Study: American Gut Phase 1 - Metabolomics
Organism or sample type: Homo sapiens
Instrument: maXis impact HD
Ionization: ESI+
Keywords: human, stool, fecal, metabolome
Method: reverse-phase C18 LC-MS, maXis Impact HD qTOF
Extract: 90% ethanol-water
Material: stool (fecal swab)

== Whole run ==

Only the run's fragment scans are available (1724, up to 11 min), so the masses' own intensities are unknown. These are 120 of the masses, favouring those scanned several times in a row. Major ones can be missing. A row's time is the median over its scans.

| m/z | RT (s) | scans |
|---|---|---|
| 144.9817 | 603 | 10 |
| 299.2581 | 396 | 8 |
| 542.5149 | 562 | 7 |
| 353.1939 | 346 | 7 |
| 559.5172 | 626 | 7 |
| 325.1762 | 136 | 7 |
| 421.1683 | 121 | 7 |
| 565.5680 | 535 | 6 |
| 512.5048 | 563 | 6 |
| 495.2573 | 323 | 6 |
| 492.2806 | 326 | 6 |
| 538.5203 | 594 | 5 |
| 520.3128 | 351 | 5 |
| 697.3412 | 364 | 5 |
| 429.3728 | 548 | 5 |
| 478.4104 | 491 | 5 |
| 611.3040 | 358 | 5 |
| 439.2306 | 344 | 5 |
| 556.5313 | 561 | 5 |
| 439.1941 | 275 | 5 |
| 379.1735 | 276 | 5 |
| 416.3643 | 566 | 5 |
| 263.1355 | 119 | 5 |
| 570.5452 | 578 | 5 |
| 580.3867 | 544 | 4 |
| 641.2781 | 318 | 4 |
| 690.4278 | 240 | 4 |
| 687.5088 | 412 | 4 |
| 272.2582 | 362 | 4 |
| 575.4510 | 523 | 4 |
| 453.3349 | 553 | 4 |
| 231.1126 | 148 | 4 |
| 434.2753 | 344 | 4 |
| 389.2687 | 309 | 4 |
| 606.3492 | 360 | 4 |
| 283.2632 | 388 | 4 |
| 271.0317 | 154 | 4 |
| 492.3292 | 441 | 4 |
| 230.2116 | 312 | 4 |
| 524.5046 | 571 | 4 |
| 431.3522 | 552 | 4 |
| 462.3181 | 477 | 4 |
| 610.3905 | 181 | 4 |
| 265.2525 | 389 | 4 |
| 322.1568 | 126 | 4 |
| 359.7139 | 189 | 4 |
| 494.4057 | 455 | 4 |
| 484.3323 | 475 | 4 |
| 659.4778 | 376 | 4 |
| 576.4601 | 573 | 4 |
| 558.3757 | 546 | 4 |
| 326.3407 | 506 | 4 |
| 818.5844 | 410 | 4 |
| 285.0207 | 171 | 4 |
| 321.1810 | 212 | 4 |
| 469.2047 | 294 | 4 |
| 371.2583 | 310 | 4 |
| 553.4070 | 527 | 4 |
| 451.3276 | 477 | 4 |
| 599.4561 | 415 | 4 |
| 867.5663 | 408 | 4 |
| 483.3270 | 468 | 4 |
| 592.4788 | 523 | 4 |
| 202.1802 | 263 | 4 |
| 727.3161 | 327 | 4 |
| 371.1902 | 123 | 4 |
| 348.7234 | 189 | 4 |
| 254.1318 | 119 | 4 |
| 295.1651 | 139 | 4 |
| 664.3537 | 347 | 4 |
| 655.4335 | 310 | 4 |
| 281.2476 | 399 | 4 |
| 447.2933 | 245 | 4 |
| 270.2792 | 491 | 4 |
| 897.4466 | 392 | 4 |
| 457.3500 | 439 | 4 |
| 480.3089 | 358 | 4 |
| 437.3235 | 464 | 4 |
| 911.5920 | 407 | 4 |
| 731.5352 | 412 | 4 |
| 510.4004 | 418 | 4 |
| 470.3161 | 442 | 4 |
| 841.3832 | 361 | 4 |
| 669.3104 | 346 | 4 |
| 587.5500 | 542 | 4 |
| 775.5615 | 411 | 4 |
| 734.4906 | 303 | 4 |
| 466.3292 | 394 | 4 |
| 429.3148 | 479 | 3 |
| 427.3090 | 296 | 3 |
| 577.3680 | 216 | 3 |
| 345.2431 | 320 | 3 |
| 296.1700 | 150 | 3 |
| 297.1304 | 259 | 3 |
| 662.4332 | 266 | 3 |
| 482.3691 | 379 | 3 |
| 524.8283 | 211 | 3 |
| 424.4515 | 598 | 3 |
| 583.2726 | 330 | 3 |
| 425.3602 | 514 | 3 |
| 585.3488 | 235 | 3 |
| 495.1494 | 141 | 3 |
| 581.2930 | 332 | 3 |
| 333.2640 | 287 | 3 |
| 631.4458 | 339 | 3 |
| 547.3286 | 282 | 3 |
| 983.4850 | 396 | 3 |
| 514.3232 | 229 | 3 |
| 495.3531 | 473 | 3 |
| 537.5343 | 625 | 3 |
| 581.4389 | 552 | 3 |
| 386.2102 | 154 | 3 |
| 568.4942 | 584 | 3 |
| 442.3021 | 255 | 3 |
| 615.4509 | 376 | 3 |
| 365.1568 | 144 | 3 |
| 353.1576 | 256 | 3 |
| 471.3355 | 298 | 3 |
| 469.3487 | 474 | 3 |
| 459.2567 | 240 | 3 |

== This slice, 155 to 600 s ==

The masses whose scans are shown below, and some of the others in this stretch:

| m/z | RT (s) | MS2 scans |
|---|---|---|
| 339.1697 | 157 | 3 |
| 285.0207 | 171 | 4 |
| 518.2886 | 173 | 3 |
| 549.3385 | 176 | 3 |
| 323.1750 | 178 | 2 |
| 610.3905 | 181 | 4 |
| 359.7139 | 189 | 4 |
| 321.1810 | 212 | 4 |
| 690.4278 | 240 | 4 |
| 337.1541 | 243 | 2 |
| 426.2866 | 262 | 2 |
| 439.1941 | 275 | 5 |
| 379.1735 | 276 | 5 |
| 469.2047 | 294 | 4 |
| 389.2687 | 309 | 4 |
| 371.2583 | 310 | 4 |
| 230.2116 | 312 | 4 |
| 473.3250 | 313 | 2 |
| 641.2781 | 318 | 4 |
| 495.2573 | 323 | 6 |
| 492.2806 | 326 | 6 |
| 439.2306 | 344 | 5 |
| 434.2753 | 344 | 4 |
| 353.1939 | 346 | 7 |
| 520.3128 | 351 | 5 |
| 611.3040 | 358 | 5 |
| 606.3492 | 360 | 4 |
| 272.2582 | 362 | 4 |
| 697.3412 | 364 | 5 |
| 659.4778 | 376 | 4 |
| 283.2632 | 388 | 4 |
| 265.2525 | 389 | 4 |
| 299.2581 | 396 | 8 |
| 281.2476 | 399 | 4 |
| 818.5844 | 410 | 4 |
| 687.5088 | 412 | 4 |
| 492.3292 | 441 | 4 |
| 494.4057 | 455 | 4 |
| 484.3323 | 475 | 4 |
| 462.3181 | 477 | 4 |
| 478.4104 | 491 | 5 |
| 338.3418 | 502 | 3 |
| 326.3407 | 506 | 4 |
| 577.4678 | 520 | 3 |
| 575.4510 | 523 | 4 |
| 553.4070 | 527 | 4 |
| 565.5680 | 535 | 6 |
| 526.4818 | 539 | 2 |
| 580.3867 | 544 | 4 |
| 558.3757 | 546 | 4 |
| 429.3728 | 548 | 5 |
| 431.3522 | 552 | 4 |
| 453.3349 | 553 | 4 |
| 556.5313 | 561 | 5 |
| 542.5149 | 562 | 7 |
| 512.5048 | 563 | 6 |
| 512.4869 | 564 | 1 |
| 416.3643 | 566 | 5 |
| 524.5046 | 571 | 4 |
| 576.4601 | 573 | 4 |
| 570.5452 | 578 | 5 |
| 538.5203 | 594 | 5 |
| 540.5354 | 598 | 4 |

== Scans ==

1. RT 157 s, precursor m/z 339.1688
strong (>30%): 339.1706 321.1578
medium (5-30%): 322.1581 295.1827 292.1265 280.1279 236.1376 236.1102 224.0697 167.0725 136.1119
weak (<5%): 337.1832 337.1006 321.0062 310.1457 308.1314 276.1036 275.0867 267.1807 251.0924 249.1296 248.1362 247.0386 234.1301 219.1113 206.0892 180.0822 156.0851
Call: Ion formula probably C20H23N2O3+. This scan alone may not settle the call.
Peaks:
  339.1706: precursor
  321.1578: C20H21N2O2+
  224.0697: C14H10NO2+
  219.1113: C12H15N2O2+
  167.0725: C12H9N+•
  136.1119: C9H14N+

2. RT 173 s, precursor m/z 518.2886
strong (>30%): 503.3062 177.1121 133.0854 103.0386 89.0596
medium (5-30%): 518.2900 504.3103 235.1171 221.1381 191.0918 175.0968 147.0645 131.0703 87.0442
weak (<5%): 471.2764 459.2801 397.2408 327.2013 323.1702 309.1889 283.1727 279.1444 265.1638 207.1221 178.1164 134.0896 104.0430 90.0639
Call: Fragments with one fitting formula: 131.0703 C6H11O3+, 103.0386 C4H7O3+, 89.0596 C4H9O2+, 87.0442 C4H7O2+. No confident formula. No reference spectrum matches.

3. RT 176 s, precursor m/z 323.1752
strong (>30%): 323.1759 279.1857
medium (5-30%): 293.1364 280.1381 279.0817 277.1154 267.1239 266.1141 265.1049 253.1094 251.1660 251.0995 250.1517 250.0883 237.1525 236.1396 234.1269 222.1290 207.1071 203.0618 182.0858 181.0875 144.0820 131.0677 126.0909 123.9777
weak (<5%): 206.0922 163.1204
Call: [M+H]+ of C20H22N2O2, probably Apovincaminic acid, CCC12C=C(C(=O)O)n3c4c(c5ccccc53)CCN(CCC1)C42.

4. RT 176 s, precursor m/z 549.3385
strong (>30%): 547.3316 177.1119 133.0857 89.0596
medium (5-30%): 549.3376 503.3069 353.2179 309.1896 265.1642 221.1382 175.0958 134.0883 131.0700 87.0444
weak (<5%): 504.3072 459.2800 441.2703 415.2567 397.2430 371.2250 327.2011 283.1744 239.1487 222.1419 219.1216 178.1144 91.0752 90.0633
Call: Fragments with one fitting formula: 89.0596 C4H9O2+, 87.0444 C4H7O2+. No confident formula. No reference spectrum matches.

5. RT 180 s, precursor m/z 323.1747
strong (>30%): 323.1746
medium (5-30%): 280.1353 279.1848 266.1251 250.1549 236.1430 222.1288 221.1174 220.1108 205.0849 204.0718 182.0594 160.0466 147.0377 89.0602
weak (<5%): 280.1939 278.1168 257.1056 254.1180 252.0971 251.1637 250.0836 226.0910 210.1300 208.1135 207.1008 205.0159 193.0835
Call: Ion formula C20H23N2O2+; adduct and structure open.

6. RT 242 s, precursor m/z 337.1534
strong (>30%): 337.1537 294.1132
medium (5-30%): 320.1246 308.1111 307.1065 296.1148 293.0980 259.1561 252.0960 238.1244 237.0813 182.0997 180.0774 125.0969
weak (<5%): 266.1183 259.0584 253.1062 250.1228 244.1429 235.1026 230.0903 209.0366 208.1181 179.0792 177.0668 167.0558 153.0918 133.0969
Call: Ion formula probably C20H21N2O3+. This scan alone may not settle the call.

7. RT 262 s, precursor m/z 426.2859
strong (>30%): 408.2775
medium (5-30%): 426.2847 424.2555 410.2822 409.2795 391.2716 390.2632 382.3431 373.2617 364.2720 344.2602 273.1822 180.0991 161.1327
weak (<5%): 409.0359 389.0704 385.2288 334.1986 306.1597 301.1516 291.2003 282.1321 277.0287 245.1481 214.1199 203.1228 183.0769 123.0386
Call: Ion formula C23H40NO6+; adduct and structure open.

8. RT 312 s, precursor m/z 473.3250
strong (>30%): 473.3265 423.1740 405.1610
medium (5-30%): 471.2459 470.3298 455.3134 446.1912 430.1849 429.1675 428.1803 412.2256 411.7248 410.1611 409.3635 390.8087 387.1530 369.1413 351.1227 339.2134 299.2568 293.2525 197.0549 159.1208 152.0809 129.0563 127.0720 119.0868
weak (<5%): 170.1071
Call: Ion formula probably C29H45O5+. This scan alone may not settle the call. Much of the strong signal is not assigned to this ion.

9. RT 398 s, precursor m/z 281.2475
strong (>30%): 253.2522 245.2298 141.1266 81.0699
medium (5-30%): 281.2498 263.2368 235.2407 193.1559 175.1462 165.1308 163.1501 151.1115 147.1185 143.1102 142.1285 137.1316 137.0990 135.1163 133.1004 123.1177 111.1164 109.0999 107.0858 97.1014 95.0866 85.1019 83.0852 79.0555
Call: Ion formula C18H33O2+; adduct and structure open.
Peaks:
  281.2498: precursor
  263.2368: C18H31O+
  253.2522: C17H33O+
  235.2407: C17H31+
  151.1115: C10H15O+
  141.1266: C9H17O+
  137.1316: C10H17+
  135.1163: C10H15+
  133.1004: C10H13+
  111.1164: C8H15+
  107.0858: C8H11+
  97.1014: C7H13+
  85.1019: C6H13+
  83.0852: C6H11+
  81.0699: C6H9+

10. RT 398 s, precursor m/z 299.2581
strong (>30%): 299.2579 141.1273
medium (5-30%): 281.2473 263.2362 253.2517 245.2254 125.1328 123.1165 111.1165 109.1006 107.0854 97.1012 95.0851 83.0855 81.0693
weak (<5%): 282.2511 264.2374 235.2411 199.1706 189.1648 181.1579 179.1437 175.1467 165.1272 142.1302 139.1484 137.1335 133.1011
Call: Ion formula C18H35O3+; adduct and structure open. Likely class: Fatty Acyls.
Peaks:
  299.2579: precursor
  281.2473: C18H33O2+
  263.2362: C18H31O+
  253.2517: C17H33O+
  245.2254: C18H29+
  235.2411: C17H31+
  181.1579: C12H21O+
  141.1273: C9H17O+
  139.1484: C10H19+
  133.1011: C10H13+
  125.1328: C9H17+
  123.1165: C9H15+
  111.1165: C8H15+
  109.1006: C8H13+
  107.0854: C8H11+
  97.1012: C7H13+
  95.0851: C7H11+
  83.0855: C6H11+
  81.0693: C6H9+

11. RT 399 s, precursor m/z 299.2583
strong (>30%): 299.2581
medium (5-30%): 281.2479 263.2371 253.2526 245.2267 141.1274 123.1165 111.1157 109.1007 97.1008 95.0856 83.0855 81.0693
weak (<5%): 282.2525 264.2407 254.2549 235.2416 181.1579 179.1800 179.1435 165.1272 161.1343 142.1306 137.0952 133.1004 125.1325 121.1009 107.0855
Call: Ion formula C18H35O3+; adduct and structure open. Likely class: Fatty Acyls.
Peaks:
  299.2581: precursor
  281.2479: C18H33O2+
  263.2371: C18H31O+
  253.2526: C17H33O+
  245.2267: C18H29+
  235.2416: C17H31+
  181.1579: C12H21O+
  179.1800: C13H23+
  141.1274: C9H17O+
  137.0952: C9H13O+
  133.1004: C10H13+
  125.1325: C9H17+
  123.1165: C9H15+
  121.1009: C9H13+
  111.1157: C8H15+
  109.1007: C8H13+
  107.0855: C8H11+
  97.1008: C7H13+
  95.0856: C7H11+
  83.0855: C6H11+
  81.0693: C6H9+

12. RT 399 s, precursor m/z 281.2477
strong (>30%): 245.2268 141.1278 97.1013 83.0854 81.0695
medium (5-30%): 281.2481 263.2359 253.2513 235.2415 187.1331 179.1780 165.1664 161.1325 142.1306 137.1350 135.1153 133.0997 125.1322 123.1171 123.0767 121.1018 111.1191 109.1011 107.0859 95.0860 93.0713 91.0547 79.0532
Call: Ion formula C18H33O2+; adduct and structure open.
Peaks:
  281.2481: precursor
  263.2359: C18H31O+
  253.2513: C17H33O+
  245.2268: C18H29+
  235.2415: C17H31+
  179.1780: C13H23+
  141.1278: C9H17O+
  125.1322: C9H17+
  123.1171: C9H15+
  121.1018: C9H13+
  109.1011: C8H13+
  107.0859: C8H11+
  97.1013: C7H13+
  95.0860: C7H11+
  91.0547: C7H7+
  83.0854: C6H11+
  81.0695: C6H9+
  79.0532: C6H7+

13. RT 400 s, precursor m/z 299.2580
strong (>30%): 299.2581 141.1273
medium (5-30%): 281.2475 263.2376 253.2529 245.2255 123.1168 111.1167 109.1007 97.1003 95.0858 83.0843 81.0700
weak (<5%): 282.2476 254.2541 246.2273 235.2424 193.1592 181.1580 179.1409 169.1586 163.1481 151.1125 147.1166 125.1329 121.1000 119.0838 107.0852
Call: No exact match. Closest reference: FA 18:2 ([M+H]+ 281.2475), shifted by +18.0106 (+H2O). (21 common, 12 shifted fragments) That gives C18H35O3+. Treat the relationship as a lead only.
Peaks:
  299.2581: precursor
  281.2475: C18H33O2+
  263.2376: C18H31O+
  245.2255: C18H29+
  181.1580: C12H21O+
  169.1586: C11H21O+
  163.1481: C12H19+
  147.1166: C11H15+
  141.1273: C9H17O+
  125.1329: C9H17+
  123.1168: C9H15+
  121.1000: C9H13+
  111.1167: C8H15+
  109.1007: C8H13+
  107.0852: C8H11+
  97.1003: C7H13+
  95.0858: C7H11+
  81.0700: C6H9+

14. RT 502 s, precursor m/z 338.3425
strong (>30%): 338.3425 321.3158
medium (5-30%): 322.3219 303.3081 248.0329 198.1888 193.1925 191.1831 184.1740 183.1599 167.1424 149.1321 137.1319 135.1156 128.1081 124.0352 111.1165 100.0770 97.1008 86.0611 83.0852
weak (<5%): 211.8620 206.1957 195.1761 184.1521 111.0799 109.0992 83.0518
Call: Ion formula C22H44NO+; adduct and structure open.
Peaks:
  338.3425: precursor
  321.3158: C22H41O+
  167.1424: C11H19O+
  149.1321: C11H17+
  137.1319: C10H17+
  135.1156: C10H15+
  111.1165: C8H15+
  111.0799: C7H11O+
  97.1008: C7H13+
  83.0852: C6H11+

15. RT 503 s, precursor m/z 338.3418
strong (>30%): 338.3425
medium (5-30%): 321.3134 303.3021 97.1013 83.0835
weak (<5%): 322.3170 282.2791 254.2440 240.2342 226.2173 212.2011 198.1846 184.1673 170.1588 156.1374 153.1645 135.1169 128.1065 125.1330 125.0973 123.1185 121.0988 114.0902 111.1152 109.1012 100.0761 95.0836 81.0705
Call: C22H44NO+; most likely C22H43NO as [M+H]+. No structure assigned. Likely class: Fatty Acyls.
Peaks:
  338.3425: precursor
  321.3134: C22H41O+
  282.2791: C18H36NO+
  226.2173: C14H28NO+
  212.2011: C13H26NO+
  198.1846: C12H24NO+
  156.1374: C9H18NO+
  153.1645: C11H21+
  135.1169: C10H15+
  128.1065: C7H14NO+
  125.1330: C9H17+
  114.0902: C6H12NO+
  109.1012: C8H13+
  100.0761: C5H10NO+
  97.1013: C7H13+
  81.0705: C6H9+

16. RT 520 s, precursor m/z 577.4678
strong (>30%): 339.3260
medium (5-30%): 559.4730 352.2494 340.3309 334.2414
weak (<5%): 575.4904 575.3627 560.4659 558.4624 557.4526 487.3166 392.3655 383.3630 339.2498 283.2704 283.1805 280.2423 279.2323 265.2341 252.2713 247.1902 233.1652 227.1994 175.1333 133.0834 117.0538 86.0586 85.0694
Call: C32H65O8+; most likely C32H64O8 as [M+H]+. No structure assigned.
Peaks:
  339.3260: C22H43O2+
Chance of each structure for C32H64O8 [M+H]+:
  CCCCCCCCCCCCCCCCCC(=O)OCCCCOCCOCCOCCOCCOCCO (19%)
  CCCCCCCCCCCCCCCCCCCC(=O)OCCOCCOCCOCCOCCOCCO (in silico) (13%)
  CCCCCCCCC=CCCCCCCCCOCCOCCOCCOCCOCCOCCOCCO (3%)
  something else (65%)

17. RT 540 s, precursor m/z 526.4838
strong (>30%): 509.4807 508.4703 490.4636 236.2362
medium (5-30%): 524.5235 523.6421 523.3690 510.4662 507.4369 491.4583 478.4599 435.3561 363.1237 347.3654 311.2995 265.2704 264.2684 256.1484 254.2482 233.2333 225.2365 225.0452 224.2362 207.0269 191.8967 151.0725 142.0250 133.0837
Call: Ion formula C32H64NO4+; adduct and structure open.
Peaks:
  508.4703: C32H62NO3+
  490.4636: C32H60NO2+
  478.4599: C31H60NO2+
  347.3654: C25H47+
  264.2684: C18H34N+
  254.2482: C16H32NO+
  236.2362: C16H30N+
  224.2362: C15H30N+

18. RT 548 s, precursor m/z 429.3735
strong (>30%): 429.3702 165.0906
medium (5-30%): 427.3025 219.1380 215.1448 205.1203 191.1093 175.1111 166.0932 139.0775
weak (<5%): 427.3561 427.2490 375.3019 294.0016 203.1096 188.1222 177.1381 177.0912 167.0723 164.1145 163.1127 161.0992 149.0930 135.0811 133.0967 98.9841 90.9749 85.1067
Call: Ion formula C29H49O2+; adduct and structure open.
Peaks:
  429.3702: precursor
  219.1380: C14H19O2+
  177.0912: C11H13O2+
  175.1111: C12H15O+
  165.0906: C10H13O2+
  135.0811: C9H11O+

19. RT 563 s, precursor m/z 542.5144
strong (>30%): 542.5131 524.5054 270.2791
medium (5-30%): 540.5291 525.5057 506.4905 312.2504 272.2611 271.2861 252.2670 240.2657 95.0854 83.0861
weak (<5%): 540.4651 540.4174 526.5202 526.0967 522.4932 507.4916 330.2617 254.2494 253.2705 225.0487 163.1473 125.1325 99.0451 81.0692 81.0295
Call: C33H68NO4+; most likely C33H67NO4 as [M+H]+. No structure assigned. Likely class: Sphingolipids.
Peaks:
  542.5131: precursor
  524.5054: C33H66NO3+
  506.4905: C33H64NO2+
  330.2617: C18H36NO4+
  270.2791: C17H36NO+
  252.2670: C17H34N+
  95.0854: C7H11+
  83.0861: C6H11+
  81.0692: C6H9+

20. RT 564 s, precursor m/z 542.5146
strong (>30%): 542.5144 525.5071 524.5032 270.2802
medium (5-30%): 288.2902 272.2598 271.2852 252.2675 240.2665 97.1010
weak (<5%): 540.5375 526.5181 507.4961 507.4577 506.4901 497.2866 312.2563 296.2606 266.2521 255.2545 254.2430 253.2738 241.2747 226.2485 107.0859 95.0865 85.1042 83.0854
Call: C33H68NO4+; most likely C33H67NO4 as [M+H]+. No structure assigned. Likely class: Sphingolipids.
Peaks:
  542.5144: precursor
  524.5032: C33H66NO3+
  506.4901: C33H64NO2+
  288.2902: C17H38NO2+
  270.2802: C17H36NO+
  252.2675: C17H34N+
  97.1010: C7H13+
  83.0854: C6H11+

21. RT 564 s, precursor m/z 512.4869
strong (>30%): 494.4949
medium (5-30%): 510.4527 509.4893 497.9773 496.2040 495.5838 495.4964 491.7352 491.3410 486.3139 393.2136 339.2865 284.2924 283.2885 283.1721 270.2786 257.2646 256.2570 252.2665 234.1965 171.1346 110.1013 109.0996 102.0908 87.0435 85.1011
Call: Fragments with one fitting formula: 87.0435 C4H7O2+, 85.1011 C6H13+. No confident formula. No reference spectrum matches.

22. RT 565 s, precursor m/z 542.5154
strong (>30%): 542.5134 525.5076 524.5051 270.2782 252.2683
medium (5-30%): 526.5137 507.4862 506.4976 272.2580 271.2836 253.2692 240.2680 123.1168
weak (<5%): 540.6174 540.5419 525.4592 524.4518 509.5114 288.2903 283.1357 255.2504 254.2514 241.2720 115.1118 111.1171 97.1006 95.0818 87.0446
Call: C33H68NO4+; most likely C33H67NO4 as [M+H]+. No structure assigned. Likely class: Sphingolipids.
Peaks:
  542.5134: precursor
  524.5051: C33H66NO3+
  272.2580: C16H34NO2+
  270.2782: C17H36NO+
  252.2683: C17H34N+
  240.2680: C16H34N+
  123.1168: C9H15+

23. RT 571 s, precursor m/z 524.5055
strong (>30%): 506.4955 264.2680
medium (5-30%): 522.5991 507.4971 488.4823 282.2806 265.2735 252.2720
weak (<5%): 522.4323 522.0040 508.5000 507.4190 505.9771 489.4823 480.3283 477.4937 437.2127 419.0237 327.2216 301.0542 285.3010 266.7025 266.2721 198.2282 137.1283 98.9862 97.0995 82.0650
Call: Level 3: Cer 18:1;O2/15:0 | C33H65NO3 | [M+H]+. Double-bond positions are not determined.
Peaks:
  488.4823: C33H62NO+
  264.2680: C18H34N+

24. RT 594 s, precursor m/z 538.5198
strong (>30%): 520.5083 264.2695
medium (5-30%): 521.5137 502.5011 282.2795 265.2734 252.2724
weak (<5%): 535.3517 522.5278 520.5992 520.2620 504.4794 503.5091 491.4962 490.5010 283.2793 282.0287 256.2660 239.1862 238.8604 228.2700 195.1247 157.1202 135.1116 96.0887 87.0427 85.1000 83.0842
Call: Level 3: Cer 18:1;O2/16:0 | C34H67NO3 | [M+H]+. Double-bond positions are not determined.
Peaks:
  520.5083: C34H66NO2+
  282.2795: C18H36NO+
  264.2695: C18H34N+

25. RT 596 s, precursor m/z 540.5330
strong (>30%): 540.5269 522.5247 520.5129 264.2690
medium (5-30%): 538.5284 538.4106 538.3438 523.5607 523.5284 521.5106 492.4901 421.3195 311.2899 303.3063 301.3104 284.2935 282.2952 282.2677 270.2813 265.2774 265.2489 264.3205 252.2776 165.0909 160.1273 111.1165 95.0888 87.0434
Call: Ion formula C34H70NO3+; adduct and structure open.
Peaks:
  522.5247: C34H68NO2+
  301.3104: C19H41O2+
  284.2935: C18H38NO+
  264.2690: C18H34N+
  111.1165: C8H15+
  87.0434: C4H7O2+

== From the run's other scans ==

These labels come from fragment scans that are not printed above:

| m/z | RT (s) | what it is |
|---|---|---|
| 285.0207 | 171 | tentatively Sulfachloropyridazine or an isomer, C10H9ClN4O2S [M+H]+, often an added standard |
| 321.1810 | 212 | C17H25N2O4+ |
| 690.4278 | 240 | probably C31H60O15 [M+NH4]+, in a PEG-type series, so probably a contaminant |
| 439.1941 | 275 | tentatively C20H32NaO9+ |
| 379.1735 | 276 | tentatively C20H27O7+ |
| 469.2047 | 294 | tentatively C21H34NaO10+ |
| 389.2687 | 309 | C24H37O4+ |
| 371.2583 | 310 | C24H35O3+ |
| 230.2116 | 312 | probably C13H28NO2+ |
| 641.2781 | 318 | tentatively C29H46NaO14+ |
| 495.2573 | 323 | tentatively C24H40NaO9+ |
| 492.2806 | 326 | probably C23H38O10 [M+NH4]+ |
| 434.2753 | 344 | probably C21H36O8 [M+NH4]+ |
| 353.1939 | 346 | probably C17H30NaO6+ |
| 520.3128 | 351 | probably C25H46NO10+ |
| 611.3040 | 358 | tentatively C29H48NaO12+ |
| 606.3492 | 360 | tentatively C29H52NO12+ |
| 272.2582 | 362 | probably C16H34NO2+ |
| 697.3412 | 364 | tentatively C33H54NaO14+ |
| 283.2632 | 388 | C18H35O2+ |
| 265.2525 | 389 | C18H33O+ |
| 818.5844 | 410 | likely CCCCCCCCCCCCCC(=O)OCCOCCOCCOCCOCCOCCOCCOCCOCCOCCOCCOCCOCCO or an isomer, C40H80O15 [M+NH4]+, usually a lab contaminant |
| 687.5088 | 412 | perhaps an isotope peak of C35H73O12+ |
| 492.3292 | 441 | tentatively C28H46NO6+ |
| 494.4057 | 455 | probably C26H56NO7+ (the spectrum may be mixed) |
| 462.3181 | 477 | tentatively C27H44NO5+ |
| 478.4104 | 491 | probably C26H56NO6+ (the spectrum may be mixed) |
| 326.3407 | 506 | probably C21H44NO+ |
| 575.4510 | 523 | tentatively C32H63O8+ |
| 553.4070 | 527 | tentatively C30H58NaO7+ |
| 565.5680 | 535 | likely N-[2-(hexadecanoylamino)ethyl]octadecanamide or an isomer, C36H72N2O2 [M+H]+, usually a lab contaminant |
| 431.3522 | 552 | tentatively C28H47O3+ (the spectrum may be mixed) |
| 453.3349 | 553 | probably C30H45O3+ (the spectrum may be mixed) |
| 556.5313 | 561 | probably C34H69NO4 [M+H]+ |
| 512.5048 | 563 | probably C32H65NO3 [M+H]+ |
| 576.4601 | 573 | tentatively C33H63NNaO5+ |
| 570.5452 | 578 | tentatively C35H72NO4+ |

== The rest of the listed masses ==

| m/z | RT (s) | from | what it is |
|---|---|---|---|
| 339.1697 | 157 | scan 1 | tentatively C20H23N2O3+ |
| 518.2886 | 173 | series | likely an ethoxylated polymer, in a series 44.026 Da apart in neutral mass |
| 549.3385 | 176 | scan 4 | unlabelled |
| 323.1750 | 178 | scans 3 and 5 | likely Apovincaminic acid, C20H22N2O2 [M+H]+ |
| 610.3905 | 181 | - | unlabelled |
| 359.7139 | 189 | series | likely an ethoxylated polymer, in a series 44.026 Da apart in neutral mass |
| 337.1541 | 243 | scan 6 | tentatively C20H21N2O3+ |
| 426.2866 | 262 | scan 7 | probably C23H40NO6+ |
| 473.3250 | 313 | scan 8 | tentatively C29H45O5+ (the spectrum may be mixed) |
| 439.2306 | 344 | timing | probably [M+Na]+ of the molecule that gives 434.2753 (C21H36O8) |
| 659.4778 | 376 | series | likely an ethoxylated polymer, in a series 44.026 Da apart in neutral mass |
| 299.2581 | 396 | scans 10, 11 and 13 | C18H35O3+ |
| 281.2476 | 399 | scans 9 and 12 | C18H33O2+ |
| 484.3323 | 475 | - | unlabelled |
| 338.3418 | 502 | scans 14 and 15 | probably C22H43NO [M+H]+ |
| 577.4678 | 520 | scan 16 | probably C32H64O8 [M+H]+ |
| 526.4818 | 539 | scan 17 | C32H64NO4+ |
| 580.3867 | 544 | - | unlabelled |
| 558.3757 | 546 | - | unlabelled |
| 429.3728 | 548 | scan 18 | C29H49O2+ |
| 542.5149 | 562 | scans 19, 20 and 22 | probably C33H67NO4 [M+H]+ |
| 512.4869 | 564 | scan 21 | unlabelled |
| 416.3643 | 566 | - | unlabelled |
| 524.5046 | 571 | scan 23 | Cer 18:1;O2/15:0, C33H65NO3 [M+H]+ |
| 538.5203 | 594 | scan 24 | Cer 18:1;O2/16:0, C34H67NO3 [M+H]+ |
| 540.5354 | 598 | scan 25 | C34H70NO3+ |

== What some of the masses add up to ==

- At 344 s, 2 masses probably come from one molecule, C21H36O8: 434.2753 [M+NH4]+ and 439.2306 [M+Na]+.